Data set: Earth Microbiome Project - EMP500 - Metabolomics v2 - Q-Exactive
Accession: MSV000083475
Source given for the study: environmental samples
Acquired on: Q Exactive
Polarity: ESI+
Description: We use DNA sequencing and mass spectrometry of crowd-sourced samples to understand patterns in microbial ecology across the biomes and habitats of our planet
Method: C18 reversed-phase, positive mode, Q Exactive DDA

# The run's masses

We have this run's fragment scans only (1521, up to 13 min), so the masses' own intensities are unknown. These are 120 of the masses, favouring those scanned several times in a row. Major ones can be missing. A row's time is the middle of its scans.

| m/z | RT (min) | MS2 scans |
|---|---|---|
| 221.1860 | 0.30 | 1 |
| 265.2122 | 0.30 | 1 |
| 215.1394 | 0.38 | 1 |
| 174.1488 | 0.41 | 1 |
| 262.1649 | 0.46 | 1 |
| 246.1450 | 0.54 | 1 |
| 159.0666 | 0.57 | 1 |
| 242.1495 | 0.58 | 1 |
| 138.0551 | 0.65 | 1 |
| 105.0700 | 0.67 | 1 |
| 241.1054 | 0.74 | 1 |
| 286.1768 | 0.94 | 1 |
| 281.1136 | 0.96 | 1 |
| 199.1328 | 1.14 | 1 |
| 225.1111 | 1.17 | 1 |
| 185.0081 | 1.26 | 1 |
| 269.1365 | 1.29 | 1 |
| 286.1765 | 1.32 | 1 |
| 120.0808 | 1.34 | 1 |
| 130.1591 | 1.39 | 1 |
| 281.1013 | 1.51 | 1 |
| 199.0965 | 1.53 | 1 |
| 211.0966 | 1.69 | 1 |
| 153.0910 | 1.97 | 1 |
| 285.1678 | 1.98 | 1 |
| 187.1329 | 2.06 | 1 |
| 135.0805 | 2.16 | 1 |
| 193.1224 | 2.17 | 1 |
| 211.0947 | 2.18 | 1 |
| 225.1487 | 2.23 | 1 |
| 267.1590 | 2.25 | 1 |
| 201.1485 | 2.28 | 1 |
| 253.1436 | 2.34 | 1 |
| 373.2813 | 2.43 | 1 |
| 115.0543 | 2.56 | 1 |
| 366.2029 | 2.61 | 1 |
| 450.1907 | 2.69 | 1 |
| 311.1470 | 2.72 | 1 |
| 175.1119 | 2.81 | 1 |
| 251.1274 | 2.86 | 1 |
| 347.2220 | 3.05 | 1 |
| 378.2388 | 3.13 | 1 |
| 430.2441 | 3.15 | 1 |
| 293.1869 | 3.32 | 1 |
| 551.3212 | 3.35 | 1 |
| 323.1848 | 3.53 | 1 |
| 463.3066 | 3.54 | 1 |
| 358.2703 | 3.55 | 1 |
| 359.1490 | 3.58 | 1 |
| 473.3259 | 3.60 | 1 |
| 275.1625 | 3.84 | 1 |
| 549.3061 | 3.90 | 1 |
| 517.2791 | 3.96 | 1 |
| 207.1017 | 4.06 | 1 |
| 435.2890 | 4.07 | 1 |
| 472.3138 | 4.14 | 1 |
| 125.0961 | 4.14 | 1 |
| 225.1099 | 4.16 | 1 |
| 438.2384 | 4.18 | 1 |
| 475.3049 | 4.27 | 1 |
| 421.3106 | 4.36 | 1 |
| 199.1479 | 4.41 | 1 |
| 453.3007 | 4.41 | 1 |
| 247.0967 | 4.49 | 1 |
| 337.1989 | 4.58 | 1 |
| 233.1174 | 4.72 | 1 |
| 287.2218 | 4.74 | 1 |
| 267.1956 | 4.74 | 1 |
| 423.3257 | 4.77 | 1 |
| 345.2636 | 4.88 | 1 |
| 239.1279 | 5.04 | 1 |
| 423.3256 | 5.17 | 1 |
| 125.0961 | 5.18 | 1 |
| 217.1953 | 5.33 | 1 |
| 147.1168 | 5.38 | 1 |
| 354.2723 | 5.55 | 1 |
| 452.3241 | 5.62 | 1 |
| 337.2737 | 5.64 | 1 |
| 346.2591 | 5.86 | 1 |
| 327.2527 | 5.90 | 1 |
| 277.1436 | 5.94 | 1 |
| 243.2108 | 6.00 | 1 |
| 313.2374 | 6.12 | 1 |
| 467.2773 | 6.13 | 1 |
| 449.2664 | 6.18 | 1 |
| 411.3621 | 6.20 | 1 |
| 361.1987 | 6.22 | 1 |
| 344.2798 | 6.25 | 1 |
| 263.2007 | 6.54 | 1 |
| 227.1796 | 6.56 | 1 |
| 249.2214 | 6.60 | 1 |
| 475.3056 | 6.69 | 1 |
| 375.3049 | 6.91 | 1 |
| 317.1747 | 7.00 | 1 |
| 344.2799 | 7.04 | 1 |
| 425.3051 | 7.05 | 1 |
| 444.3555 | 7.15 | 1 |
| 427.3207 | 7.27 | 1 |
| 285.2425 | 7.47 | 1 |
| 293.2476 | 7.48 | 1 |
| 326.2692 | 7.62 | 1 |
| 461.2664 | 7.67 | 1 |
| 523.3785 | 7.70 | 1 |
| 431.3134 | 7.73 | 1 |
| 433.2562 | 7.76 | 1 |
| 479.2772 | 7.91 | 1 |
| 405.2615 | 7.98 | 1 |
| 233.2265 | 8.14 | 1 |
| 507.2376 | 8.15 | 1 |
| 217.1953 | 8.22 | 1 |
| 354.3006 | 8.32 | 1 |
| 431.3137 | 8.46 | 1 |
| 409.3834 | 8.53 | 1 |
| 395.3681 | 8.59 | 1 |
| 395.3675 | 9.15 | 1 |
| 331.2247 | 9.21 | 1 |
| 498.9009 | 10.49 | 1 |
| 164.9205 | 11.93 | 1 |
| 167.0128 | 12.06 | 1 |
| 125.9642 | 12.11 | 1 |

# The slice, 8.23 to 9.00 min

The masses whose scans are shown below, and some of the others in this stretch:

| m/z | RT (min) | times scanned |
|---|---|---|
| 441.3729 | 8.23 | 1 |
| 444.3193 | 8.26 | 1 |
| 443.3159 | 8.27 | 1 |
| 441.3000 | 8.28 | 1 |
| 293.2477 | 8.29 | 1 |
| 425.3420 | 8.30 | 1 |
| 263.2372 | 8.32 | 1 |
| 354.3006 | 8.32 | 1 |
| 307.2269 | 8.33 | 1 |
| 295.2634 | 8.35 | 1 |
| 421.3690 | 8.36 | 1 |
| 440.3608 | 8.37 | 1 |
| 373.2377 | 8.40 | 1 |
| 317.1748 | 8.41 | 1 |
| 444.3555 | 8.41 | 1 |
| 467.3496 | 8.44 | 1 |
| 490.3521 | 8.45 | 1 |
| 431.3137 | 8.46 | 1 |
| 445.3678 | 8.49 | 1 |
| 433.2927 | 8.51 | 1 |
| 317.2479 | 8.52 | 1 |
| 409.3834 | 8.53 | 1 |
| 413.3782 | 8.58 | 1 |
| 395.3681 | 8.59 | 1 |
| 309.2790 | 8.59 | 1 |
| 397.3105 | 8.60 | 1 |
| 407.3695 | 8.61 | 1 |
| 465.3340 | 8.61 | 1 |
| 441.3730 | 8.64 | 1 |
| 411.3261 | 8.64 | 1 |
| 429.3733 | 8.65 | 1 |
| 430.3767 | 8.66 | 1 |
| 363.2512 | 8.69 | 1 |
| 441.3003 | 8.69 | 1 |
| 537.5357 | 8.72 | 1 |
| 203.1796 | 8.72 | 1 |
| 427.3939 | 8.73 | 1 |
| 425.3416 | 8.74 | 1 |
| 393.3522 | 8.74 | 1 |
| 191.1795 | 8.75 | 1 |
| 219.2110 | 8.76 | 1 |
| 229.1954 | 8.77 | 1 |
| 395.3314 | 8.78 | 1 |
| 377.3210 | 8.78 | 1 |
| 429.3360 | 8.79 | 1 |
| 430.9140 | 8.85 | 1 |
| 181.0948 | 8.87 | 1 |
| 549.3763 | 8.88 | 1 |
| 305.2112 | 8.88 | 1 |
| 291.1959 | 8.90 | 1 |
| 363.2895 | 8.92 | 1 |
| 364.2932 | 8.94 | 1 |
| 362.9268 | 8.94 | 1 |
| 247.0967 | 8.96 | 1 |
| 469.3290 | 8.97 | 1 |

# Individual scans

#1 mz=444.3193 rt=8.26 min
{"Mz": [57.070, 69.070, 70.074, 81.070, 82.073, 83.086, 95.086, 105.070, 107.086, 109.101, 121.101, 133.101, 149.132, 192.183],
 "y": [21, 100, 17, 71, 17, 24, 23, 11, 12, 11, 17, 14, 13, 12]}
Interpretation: The ion is C28H43O4+. What was isolated is the M+1 isotope of that ion.

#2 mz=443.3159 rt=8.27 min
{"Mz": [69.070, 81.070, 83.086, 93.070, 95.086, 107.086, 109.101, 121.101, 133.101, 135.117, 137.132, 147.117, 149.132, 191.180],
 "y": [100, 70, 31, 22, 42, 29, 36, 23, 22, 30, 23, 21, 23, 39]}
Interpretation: The ion is C28H43O4+.
Assigned peaks:
  m/z 191.180 C14H23+
  m/z 149.132 C11H17+
  m/z 137.132 C10H17+
  m/z 109.101 C8H13+
  m/z 107.086 C8H11+
  m/z 95.086 C7H11+
  m/z 93.070 C7H9+
  m/z 83.086 C6H11+
  m/z 81.070 C6H9+
  m/z 69.070 C5H9+

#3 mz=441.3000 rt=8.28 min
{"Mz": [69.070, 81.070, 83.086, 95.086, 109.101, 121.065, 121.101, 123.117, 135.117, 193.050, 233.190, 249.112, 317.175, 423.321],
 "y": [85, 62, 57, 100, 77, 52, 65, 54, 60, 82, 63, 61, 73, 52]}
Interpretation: The ion is C28H41O4+.
Assigned peaks:
  m/z 317.175 C19H25O4+
  m/z 249.112 C14H17O4+
  m/z 233.190 C16H25O+
  m/z 193.050 C10H9O4+
  m/z 123.117 C9H15+
  m/z 121.065 C8H9O+
  m/z 109.101 C8H13+
  m/z 95.086 C7H11+
  m/z 83.086 C6H11+
  m/z 81.070 C6H9+
  m/z 69.070 C5H9+
Structure candidates for C28H40O4 [M+H]+, most likely first:
  CC(=O)C1=C(O)C2(CC=C(C)C)CC(CC=C(C)C)C(C)(C)C(CC=C(C)C)(C1=O)C2=O, p=7%
  CC(=O)C1=C(O)C(CC=C(C)C)(CC=C(C)C)C(=O)C(CC=C(C)C)(CC=C(C)C)C1=O (in silico), p=4%
  none of these, p=89%

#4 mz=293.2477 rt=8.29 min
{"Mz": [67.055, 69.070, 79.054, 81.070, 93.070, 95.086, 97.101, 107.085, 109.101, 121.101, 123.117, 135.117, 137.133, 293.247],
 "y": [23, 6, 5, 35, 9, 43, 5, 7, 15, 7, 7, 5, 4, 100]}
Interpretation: Tentatively the lipid FA 18:3 methyl ester (C19H32O2, [M+H]+).
Assigned peaks:
  m/z 293.247 precursor
  m/z 137.133 C10H17+
  m/z 123.117 C9H15+
  m/z 109.101 C8H13+
  m/z 107.085 C8H11+
  m/z 97.101 C7H13+
  m/z 95.086 C7H11+
  m/z 93.070 C7H9+
  m/z 81.070 C6H9+
  m/z 79.054 C6H7+
  m/z 69.070 C5H9+
  m/z 67.055 C5H7+

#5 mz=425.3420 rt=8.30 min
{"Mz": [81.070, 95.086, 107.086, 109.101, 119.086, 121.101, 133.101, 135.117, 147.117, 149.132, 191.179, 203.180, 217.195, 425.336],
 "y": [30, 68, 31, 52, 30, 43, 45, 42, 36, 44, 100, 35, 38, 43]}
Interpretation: The ion is C29H45O2+.
Assigned peaks:
  m/z 217.195 C16H25+
  m/z 203.180 C15H23+
  m/z 191.179 C14H23+
  m/z 149.132 C11H17+
  m/z 119.086 C9H11+
  m/z 109.101 C8H13+
  m/z 107.086 C8H11+
  m/z 95.086 C7H11+
  m/z 81.070 C6H9+

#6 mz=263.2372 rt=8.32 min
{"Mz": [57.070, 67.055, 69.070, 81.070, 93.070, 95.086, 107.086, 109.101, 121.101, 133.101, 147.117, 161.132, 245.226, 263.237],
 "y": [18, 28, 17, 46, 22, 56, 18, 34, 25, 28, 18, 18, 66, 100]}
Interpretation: The ion is C18H31O+. Likely class: Fatty Acyls.
Assigned peaks:
  m/z 263.237 precursor
  m/z 245.226 C18H29+ (loss of H2O)
  m/z 109.101 C8H13+
  m/z 107.086 C8H11+
  m/z 95.086 C7H11+
  m/z 93.070 C7H9+
  m/z 81.070 C6H9+
  m/z 69.070 C5H9+
  m/z 67.055 C5H7+
  m/z 57.070 C4H9+

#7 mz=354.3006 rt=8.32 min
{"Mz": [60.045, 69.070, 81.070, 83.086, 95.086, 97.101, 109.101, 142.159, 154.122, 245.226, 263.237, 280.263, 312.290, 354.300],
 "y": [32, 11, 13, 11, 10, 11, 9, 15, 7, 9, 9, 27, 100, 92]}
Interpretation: Ion C21H40NO3+, likely [M+H]+ of C21H39NO3; structure open. Likely class: Fatty Acyls.
Assigned peaks:
  m/z 354.300 precursor
  m/z 312.290 C19H38NO2+ (loss of C2H2O)
  m/z 280.263 C18H34NO+ (loss of C3H6O2)
  m/z 263.237 C18H31O+ (loss of C3H9NO2)
  m/z 245.226 C18H29+
  m/z 154.122 C9H16NO+
  m/z 142.159 C9H20N+
  m/z 109.101 C8H13+
  m/z 97.101 C7H13+
  m/z 95.086 C7H11+
  m/z 83.086 C6H11+
  m/z 81.070 C6H9+
  m/z 69.070 C5H9+
  m/z 60.045 C2H6NO+
Structure candidates, most likely first:
  methyl 10-acetamido-9-hydroxyoctadecanoate, CCCCCCCCC(NC(C)=O)C(O)CCCCCCCC(=O)OC as [M+H-H2O]+, p=18%
  CCCCCCCCC1N=C(C)OC1CCCCCCCC(=O)OC as [M+H]+, p=8%
  methyl 8-[(2S,3R)-1-acetyl-3-octylaziridin-2-yl]octanoate, CCCCCCCCC1C(CCCCCCCC(=O)OC)N1C(C)=O as [M+H]+, p=7%
  CCCCCCCCC1OC(C)=NC1CCCCCCCC(=O)OC as [M+H]+, p=6%
  none of these, p=61%

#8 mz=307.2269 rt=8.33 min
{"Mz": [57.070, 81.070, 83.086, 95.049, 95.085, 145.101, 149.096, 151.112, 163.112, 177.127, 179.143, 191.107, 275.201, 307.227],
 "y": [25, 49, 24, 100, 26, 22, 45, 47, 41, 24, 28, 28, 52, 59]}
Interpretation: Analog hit: FA 18:3;O2 | [M+H-H2O]+ | delta +14.0157 | +CH2. That gives C19H31O3+. Suggests one more CH2 (methylated form or homolog). The scaffold is a hypothesis.
Assigned peaks:
  m/z 307.227 precursor
  m/z 275.201 C18H27O2+ (loss of CH4O)
  m/z 179.143 C12H19O+
  m/z 177.127 C12H17O+
  m/z 163.112 C11H15O+
  m/z 151.112 C10H15O+
  m/z 149.096 C10H13O+
  m/z 95.085 C7H11+
  m/z 95.049 C6H7O+
  m/z 83.086 C6H11+
  m/z 81.070 C6H9+

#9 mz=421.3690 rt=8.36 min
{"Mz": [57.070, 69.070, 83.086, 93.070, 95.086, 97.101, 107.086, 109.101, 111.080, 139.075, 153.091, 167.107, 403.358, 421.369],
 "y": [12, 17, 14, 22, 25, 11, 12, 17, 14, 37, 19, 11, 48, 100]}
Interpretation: The ion is C27H49O3+.
Assigned peaks:
  m/z 421.369 precursor
  m/z 403.358 C27H47O2+ (loss of H2O)
  m/z 167.107 C10H15O2+
  m/z 153.091 C9H13O2+
  m/z 139.075 C8H11O2+
  m/z 111.080 C7H11O+
  m/z 109.101 C8H13+
  m/z 107.086 C8H11+
  m/z 97.101 C7H13+
  m/z 95.086 C7H11+
  m/z 93.070 C7H9+
  m/z 83.086 C6H11+
  m/z 69.070 C5H9+
  m/z 57.070 C4H9+

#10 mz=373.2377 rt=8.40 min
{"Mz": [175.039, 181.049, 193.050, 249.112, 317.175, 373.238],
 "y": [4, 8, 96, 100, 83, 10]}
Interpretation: The ion is C23H33O4+.
Assigned peaks:
  m/z 373.238 precursor
  m/z 317.175 C19H25O4+ (loss of C4H8)
  m/z 249.112 C14H17O4+
  m/z 193.050 C10H9O4+
  m/z 181.049 C9H9O4+
  m/z 175.039 C10H7O3+

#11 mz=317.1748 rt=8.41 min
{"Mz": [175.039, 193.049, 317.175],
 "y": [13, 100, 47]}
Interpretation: The ion is C19H25O4+.
Assigned peaks:
  m/z 317.175 precursor
  m/z 193.049 C10H9O4+
  m/z 175.039 C10H7O3+

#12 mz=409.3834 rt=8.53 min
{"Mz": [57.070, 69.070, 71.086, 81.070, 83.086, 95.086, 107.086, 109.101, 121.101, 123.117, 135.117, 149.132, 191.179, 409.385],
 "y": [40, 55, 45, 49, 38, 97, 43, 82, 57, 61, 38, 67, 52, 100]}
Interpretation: The ion is C30H49+.
Assigned peaks:
  m/z 409.385 precursor
  m/z 191.179 C14H23+
  m/z 149.132 C11H17+
  m/z 123.117 C9H15+
  m/z 109.101 C8H13+
  m/z 107.086 C8H11+
  m/z 95.086 C7H11+
  m/z 83.086 C6H11+
  m/z 81.070 C6H9+
  m/z 71.086 C5H11+
  m/z 69.070 C5H9+
  m/z 57.070 C4H9+

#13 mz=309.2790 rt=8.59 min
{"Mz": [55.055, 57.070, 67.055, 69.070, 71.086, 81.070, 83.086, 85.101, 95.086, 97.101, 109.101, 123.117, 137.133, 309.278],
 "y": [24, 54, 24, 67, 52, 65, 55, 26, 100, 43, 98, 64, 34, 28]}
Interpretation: The ion is C20H37O2+. Likely class: Fatty Acyls.
Assigned peaks:
  m/z 309.278 precursor
  m/z 137.133 C10H17+
  m/z 123.117 C9H15+
  m/z 109.101 C8H13+
  m/z 97.101 C7H13+
  m/z 95.086 C7H11+
  m/z 85.101 C6H13+
  m/z 83.086 C6H11+
  m/z 81.070 C6H9+
  m/z 71.086 C5H11+
  m/z 69.070 C5H9+
  m/z 67.055 C5H7+
  m/z 57.070 C4H9+
  m/z 55.055 C4H7+

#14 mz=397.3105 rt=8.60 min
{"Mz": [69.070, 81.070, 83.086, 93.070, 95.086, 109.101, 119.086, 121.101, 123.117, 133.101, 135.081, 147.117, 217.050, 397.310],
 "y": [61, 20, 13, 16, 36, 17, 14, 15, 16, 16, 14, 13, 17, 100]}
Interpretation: Ion formula probably C27H41O2+.
Assigned peaks:
  m/z 397.310 precursor
  m/z 135.081 C9H11O+
  m/z 123.117 C9H15+
  m/z 119.086 C9H11+
  m/z 109.101 C8H13+
  m/z 95.086 C7H11+
  m/z 93.070 C7H9+
  m/z 83.086 C6H11+
  m/z 81.070 C6H9+
  m/z 69.070 C5H9+

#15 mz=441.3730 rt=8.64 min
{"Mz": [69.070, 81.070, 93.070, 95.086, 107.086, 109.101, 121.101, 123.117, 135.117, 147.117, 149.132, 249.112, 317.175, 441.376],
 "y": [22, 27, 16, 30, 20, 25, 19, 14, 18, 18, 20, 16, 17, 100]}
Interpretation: Level 3: C30H48O2 | [M+H]+ | 22-Hydoxy-2-hopen-1-one or isomer | CC1(C)C=CC(=O)C2(C)C1CCC1(C)C2CCC2C3(C)CCC(C(C)(C)O)C3CCC21C.
Assigned peaks:
  m/z 441.376 precursor
  m/z 149.132 C11H17+
  m/z 123.117 C9H15+
  m/z 109.101 C8H13+
  m/z 107.086 C8H11+
  m/z 95.086 C7H11+
  m/z 93.070 C7H9+
  m/z 81.070 C6H9+
  m/z 69.070 C5H9+

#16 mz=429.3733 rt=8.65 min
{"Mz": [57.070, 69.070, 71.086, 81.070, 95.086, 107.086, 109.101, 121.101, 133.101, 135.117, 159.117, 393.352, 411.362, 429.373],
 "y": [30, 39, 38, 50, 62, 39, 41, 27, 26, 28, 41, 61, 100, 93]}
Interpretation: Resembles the [M+H-H2O]+ spectrum of cholestan-6-oxo-3,5-diol (LMST01010126) (CC(C)CCCC(C)C1CCC2C3CC(=O)C4(O)CC(O)CCC4(C)C3CCC12C, m/z 401.3414); the precursor differs by +C2H4. Ion formula C29H49O2+.
Assigned peaks:
  m/z 429.373 precursor
  m/z 411.362 C29H47O+ (loss of H2O)
  m/z 393.352 C29H45+ (loss of 2 H2O)
  m/z 109.101 C8H13+
  m/z 107.086 C8H11+
  m/z 95.086 C7H11+
  m/z 81.070 C6H9+
  m/z 71.086 C5H11+
  m/z 69.070 C5H9+
  m/z 57.070 C4H9+

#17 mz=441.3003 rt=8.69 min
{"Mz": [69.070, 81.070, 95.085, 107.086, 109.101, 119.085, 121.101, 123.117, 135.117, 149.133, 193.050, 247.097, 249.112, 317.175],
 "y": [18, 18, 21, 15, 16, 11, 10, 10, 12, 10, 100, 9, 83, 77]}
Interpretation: The ion is C28H41O4+.
Assigned peaks:
  m/z 317.175 C19H25O4+
  m/z 249.112 C14H17O4+
  m/z 247.097 C14H15O4+
  m/z 193.050 C10H9O4+
  m/z 149.133 C11H17+
  m/z 123.117 C9H15+
  m/z 119.085 C9H11+
  m/z 109.101 C8H13+
  m/z 107.086 C8H11+
  m/z 95.085 C7H11+
  m/z 81.070 C6H9+
  m/z 69.070 C5H9+

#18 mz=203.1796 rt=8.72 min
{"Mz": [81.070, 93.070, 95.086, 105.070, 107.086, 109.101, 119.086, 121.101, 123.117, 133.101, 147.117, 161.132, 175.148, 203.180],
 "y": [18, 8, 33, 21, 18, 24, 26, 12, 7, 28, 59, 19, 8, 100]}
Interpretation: The ion is C15H23+.
Assigned peaks:
  m/z 203.180 precursor
  m/z 175.148 C13H19+ (loss of C2H4)
  m/z 123.117 C9H15+ (loss of C6H8)
  m/z 119.086 C9H11+ (loss of C6H12)
  m/z 109.101 C8H13+ (loss of C7H10)
  m/z 107.086 C8H11+ (loss of C7H12)
  m/z 105.070 C8H9+ (loss of C7H14)
  m/z 95.086 C7H11+
  m/z 93.070 C7H9+
  m/z 81.070 C6H9+

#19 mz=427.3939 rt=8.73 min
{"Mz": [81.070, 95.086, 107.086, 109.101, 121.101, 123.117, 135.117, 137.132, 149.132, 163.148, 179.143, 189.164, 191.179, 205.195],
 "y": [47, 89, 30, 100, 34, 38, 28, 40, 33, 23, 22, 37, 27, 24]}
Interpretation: Ion C30H51O+, likely [M+H]+ of C30H50O; structure open. Likely class: Prenol lipids.
Assigned peaks:
  m/z 205.195 C15H25+
  m/z 191.179 C14H23+
  m/z 189.164 C14H21+
  m/z 179.143 C12H19O+
  m/z 163.148 C12H19+
  m/z 149.132 C11H17+
  m/z 137.132 C10H17+
  m/z 123.117 C9H15+
  m/z 109.101 C8H13+
  m/z 107.086 C8H11+
  m/z 95.086 C7H11+
  m/z 81.070 C6H9+
Structure candidates for C30H50O [M+H]+, most likely first:
  Friedelin, CC1C(=O)CCC2C1(C)CCC1C2(C)CCC2(C)C3CC(C)(C)CCC3(C)CCC12C, p=48%
  Germanicol, CC1(C)C=C2C3CCC4C5(C)CCC(O)C(C)(C)C5CCC4(C)C3(C)CCC2(C)CC1, p=8%
  CC1C(=O)CCC2C1(C)CCC1(C)C3(C)CCC4(C)CCC(C)(C)CC4C3CCC21C, p=5%
  CC1CC(C)(C)CC2C1CCC1(C)C3CCC4(C)C(C)C(=O)CCC4C3(C)CCC21C, p=3%
  none of these, p=36%

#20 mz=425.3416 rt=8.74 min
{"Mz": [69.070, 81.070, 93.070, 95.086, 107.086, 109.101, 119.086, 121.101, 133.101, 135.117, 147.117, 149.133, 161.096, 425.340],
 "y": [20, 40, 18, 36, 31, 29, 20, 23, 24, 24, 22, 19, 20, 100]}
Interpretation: The ion is C29H45O2+.
Assigned peaks:
  m/z 425.340 precursor
  m/z 161.096 C11H13O+
  m/z 149.133 C11H17+
  m/z 119.086 C9H11+
  m/z 109.101 C8H13+
  m/z 107.086 C8H11+
  m/z 95.086 C7H11+
  m/z 93.070 C7H9+
  m/z 81.070 C6H9+
  m/z 69.070 C5H9+

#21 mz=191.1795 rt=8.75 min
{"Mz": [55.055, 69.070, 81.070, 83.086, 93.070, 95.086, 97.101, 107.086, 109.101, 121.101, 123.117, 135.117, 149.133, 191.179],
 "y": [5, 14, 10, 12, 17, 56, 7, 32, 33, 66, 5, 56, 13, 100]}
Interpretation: The ion is C14H23+.
Assigned peaks:
  m/z 191.179 precursor
  m/z 149.133 C11H17+ (loss of C3H6)
  m/z 123.117 C9H15+ (loss of C5H8)
  m/z 109.101 C8H13+ (loss of C6H10)
  m/z 107.086 C8H11+ (loss of C6H12)
  m/z 97.101 C7H13+ (loss of C7H10)
  m/z 95.086 C7H11+ (loss of C7H12)
  m/z 93.070 C7H9+ (loss of C7H14)
  m/z 83.086 C6H11+
  m/z 81.070 C6H9+
  m/z 69.070 C5H9+
  m/z 55.055 C4H7+

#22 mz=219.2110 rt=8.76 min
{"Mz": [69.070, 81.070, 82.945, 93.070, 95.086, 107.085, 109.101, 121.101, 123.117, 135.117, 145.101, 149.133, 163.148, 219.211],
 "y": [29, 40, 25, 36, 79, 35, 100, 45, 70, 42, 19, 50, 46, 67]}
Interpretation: The ion is C16H27+.
Assigned peaks:
  m/z 219.211 precursor
  m/z 163.148 C12H19+ (loss of C4H8)
  m/z 149.133 C11H17+ (loss of C5H10)
  m/z 123.117 C9H15+ (loss of C7H12)
  m/z 109.101 C8H13+
  m/z 107.085 C8H11+
  m/z 95.086 C7H11+
  m/z 93.070 C7H9+
  m/z 81.070 C6H9+
  m/z 69.070 C5H9+

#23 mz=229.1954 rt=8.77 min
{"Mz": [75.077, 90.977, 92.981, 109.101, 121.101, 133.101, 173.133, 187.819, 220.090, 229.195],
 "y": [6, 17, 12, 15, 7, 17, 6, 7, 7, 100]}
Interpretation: Ion formula probably C17H25+. May be an in-source fragment.

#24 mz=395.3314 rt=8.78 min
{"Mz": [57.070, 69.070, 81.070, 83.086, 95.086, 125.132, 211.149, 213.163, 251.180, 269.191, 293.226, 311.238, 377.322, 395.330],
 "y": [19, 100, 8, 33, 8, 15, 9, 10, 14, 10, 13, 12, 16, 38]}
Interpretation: Ion C28H43O+, likely [M+H]+ of C28H42O; structure open. Likely class: Steroids and steroid derivatives.
Assigned peaks:
  m/z 395.330 precursor
  m/z 311.238 C22H31O+ (loss of C6H12)
  m/z 293.226 C22H29+
  m/z 269.191 C19H25O+
  m/z 251.180 C19H23+
  m/z 213.163 C16H21+
  m/z 211.149 C16H19+
  m/z 125.132 C9H17+
  m/z 95.086 C7H11+
  m/z 83.086 C6H11+
  m/z 81.070 C6H9+
  m/z 69.070 C5H9+
  m/z 57.070 C4H9+
Structure candidates, most likely first:
  CC(C)C(C)C=CC(C)C1CC=C2C3=C(CCC21C)C1(C)CCC(O)CC1=CC3 as [M+H]+, p=18%
  Cerevisterol, CC(C)C(C)C=CC(C)C1CCC2C3=CC(O)C4(O)CC(O)CCC4(C)C3CCC21C as [M+H-2H2O]+, p=14%
  none of these, p=68%

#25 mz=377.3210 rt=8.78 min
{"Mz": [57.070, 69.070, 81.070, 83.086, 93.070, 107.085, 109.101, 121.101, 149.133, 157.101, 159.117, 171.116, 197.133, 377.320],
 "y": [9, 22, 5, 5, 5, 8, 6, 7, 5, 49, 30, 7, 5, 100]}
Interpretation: Appears at about the same time as scan 24, and together they fit one molecule, C28H42O, as [M+H]+ there and [M+H-H2O]+ here. So this ion is probably C28H41+.
Assigned peaks:
  m/z 377.320 precursor
  m/z 197.133 C15H17+
  m/z 171.116 C13H15+
  m/z 157.101 C12H13+
  m/z 149.133 C11H17+
  m/z 109.101 C8H13+
  m/z 107.085 C8H11+
  m/z 93.070 C7H9+
  m/z 83.086 C6H11+
  m/z 81.070 C6H9+
  m/z 69.070 C5H9+
  m/z 57.070 C4H9+
Structure candidates for C28H44O2 [M+H-2H2O]+, most likely first:
  CC1=C(C=CC2=CCCC3(C)C2CCC3C(C)C=CC(C)C(C)C)CC(O)CC1O, p=6%
  CC(C)C(C)C=CC(C)C1CCC2C3=C(CCC21C)C1(C)CCC(O)CC1(O)C=C3 (in silico), p=5%
  none of these, p=89%

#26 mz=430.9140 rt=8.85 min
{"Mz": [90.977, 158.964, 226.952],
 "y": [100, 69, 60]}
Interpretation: Reads as salt cluster ion.

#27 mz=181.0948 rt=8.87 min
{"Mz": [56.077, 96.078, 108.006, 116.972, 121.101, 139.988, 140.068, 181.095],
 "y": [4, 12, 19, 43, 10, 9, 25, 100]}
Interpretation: Ion formula probably C7H14N2NaO2+.

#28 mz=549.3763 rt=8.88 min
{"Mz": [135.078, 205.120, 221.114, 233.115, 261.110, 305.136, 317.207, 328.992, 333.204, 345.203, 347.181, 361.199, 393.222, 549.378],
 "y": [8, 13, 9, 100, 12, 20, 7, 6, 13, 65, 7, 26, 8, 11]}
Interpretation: Candidate ion formulas, none certain: C30H54NaO7+ 0.25. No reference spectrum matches.

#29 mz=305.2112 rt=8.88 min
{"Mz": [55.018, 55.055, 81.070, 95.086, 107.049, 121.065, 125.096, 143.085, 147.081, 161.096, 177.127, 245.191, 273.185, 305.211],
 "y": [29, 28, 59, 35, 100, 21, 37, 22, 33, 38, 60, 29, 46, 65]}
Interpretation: The ion is C19H29O3+.
Assigned peaks:
  m/z 305.211 precursor
  m/z 273.185 C18H25O2+ (loss of CH4O)
  m/z 245.191 C17H25O+ (loss of C2H4O2)
  m/z 177.127 C12H17O+
  m/z 161.096 C11H13O+
  m/z 147.081 C10H11O+
  m/z 143.085 C11H11+
  m/z 125.096 C8H13O+
  m/z 121.065 C8H9O+
  m/z 107.049 C7H7O+
  m/z 95.086 C7H11+
  m/z 81.070 C6H9+
  m/z 55.055 C4H7+
  m/z 55.018 C3H3O+

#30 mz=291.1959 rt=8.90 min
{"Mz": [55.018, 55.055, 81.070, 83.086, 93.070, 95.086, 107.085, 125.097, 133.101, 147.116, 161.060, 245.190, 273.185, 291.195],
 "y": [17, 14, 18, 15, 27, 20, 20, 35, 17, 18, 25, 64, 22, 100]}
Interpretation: The ion is C18H27O3+.
Assigned peaks:
  m/z 291.195 precursor
  m/z 273.185 C18H25O2+ (loss of H2O)
  m/z 245.190 C17H25O+ (loss of CH2O2)
  m/z 161.060 C10H9O2+
  m/z 125.097 C8H13O+
  m/z 107.085 C8H11+
  m/z 95.086 C7H11+
  m/z 93.070 C7H9+
  m/z 83.086 C6H11+
  m/z 81.070 C6H9+
  m/z 55.055 C4H7+
  m/z 55.018 C3H3O+

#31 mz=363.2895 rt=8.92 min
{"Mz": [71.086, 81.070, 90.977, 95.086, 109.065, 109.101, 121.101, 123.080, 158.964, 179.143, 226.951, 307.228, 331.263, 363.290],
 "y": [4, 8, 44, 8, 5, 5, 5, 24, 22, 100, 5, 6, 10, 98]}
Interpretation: [M+H]+ of C23H38O3; a weak lead is methyl 11-(3,4-dimethyl-5-pentylfuran-2-yl)undec-10-enoate, CCCCCc1oc(C=CCCCCCCCCC(=O)OC)c(C)c1C or something close to it. Likely class: Fatty Acyls.
Assigned peaks:
  m/z 363.290 precursor
  m/z 331.263 C22H35O2+ (loss of CH4O)
  m/z 179.143 C12H19O+
  m/z 123.080 C8H11O+
  m/z 109.101 C8H13+
  m/z 109.065 C7H9O+
  m/z 95.086 C7H11+
  m/z 81.070 C6H9+
  m/z 71.086 C5H11+

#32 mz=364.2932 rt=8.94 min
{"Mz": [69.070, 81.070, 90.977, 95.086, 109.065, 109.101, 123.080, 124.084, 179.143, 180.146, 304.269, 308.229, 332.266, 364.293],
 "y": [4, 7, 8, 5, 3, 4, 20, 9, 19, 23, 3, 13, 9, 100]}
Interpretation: Ion formula probably C23H39O3+. What was isolated is the M+1 isotope of that ion.

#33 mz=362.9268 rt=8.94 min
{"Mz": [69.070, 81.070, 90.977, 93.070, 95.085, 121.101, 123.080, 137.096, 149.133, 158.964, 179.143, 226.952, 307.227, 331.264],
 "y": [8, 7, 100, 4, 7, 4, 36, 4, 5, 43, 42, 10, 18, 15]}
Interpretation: Reads as salt cluster ion.

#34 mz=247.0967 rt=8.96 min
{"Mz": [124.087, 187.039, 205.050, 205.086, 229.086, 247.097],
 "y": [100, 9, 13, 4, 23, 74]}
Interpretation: Ion C14H15O4+, likely [M+H]+ of C14H14O4; structure open.

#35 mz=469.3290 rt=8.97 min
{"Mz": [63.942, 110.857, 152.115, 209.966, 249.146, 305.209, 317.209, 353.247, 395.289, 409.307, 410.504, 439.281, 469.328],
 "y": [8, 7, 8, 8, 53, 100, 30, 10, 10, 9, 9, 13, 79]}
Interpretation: Ion formula probably C23H50O7P+. Another ion of the same compound would help confirm this.

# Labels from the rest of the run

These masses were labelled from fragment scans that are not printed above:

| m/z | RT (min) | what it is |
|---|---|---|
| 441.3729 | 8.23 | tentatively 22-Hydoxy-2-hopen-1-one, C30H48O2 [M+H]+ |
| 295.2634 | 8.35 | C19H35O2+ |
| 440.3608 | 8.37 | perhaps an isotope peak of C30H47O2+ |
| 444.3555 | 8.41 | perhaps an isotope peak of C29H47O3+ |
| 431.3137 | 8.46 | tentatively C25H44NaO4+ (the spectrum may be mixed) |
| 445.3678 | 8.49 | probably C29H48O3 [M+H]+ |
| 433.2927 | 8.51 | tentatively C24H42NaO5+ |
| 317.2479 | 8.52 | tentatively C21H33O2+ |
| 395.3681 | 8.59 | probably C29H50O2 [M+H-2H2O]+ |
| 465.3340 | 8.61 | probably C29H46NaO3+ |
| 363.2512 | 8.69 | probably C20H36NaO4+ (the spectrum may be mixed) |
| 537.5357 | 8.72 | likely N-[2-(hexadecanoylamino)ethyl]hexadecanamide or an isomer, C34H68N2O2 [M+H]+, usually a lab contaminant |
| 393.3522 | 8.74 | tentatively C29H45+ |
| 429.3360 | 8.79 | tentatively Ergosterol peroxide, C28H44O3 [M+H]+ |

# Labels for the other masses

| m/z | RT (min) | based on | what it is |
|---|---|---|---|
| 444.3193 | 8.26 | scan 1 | perhaps an isotope peak of C28H43O4+ |
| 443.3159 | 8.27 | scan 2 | C28H43O4+ |
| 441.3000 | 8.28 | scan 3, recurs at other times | C28H41O4+ (perhaps background, or a peak's tail) |
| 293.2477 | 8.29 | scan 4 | tentatively FA 18:3 methyl ester, C19H32O2 [M+H]+ |
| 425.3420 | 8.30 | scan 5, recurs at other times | C29H45O2+ (perhaps background, or a peak's tail) |
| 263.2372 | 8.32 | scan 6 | C18H31O+ |
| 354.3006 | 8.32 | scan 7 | probably C21H39NO3 [M+H]+ |
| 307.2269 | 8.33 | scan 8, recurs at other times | C19H31O3+ (perhaps background, or a peak's tail) |
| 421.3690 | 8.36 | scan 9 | C27H49O3+ |
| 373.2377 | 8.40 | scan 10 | C23H33O4+ |
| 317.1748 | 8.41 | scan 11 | C19H25O4+ |
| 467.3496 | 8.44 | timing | probably [M+Na]+ of the molecule that gives 445.3678 (C29H48O3) |
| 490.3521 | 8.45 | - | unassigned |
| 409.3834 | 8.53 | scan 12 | C30H49+ |
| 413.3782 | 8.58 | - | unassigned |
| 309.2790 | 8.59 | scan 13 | C20H37O2+ |
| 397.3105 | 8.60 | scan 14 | tentatively C27H41O2+ |
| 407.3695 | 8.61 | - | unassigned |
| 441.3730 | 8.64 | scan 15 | tentatively 22-Hydoxy-2-hopen-1-one or an isomer, C30H48O2 [M+H]+ |
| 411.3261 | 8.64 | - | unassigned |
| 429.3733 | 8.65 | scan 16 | C29H49O2+ |
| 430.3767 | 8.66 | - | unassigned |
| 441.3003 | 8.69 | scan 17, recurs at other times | C28H41O4+ (perhaps background, or a peak's tail) |
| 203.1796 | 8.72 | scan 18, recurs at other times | C15H23+ (perhaps background, or a peak's tail) |
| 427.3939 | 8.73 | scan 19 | probably C30H50O [M+H]+ |
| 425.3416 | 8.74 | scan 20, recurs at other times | C29H45O2+ (perhaps background, or a peak's tail) |
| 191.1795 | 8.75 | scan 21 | C14H23+ |
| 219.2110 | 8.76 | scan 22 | C16H27+ |
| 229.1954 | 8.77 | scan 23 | tentatively C17H25+ |
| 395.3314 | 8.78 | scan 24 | probably C28H42O [M+H]+ |
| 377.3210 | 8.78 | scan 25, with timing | probably [M+H-H2O]+ of the molecule that gives 395.3314 (C28H42O) |
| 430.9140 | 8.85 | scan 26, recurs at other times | probably a salt cluster ion (perhaps background, or a peak's tail) |
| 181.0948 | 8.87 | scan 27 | tentatively C7H14N2NaO2+ |
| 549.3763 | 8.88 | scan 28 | unassigned |
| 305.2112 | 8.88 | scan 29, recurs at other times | C19H29O3+ (perhaps background, or a peak's tail) |
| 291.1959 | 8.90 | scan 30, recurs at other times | C18H27O3+ (perhaps background, or a peak's tail) |
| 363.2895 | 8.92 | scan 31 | tentatively methyl 11-(3,4-dimethyl-5-pentylfuran-2-yl)undec-10-enoate or an isomer, C23H38O3 [M+H]+ |
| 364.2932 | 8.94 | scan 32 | perhaps an isotope peak of C23H39O3+ |
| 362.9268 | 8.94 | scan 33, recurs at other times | probably a salt cluster ion (perhaps background, or a peak's tail) |
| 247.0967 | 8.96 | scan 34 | probably C14H14O4 [M+H]+ |
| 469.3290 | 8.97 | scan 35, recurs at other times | tentatively C23H50O7P+ (perhaps background, or a peak's tail) |

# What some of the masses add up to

- At 8.49 min, 2 masses probably come from one molecule, C29H48O3: 445.3678 [M+H]+ and 467.3496 [M+Na]+.
- At 8.78 min, 2 masses probably come from one molecule, C28H42O: 395.3314 [M+H]+ and 377.3210 [M+H-H2O]+.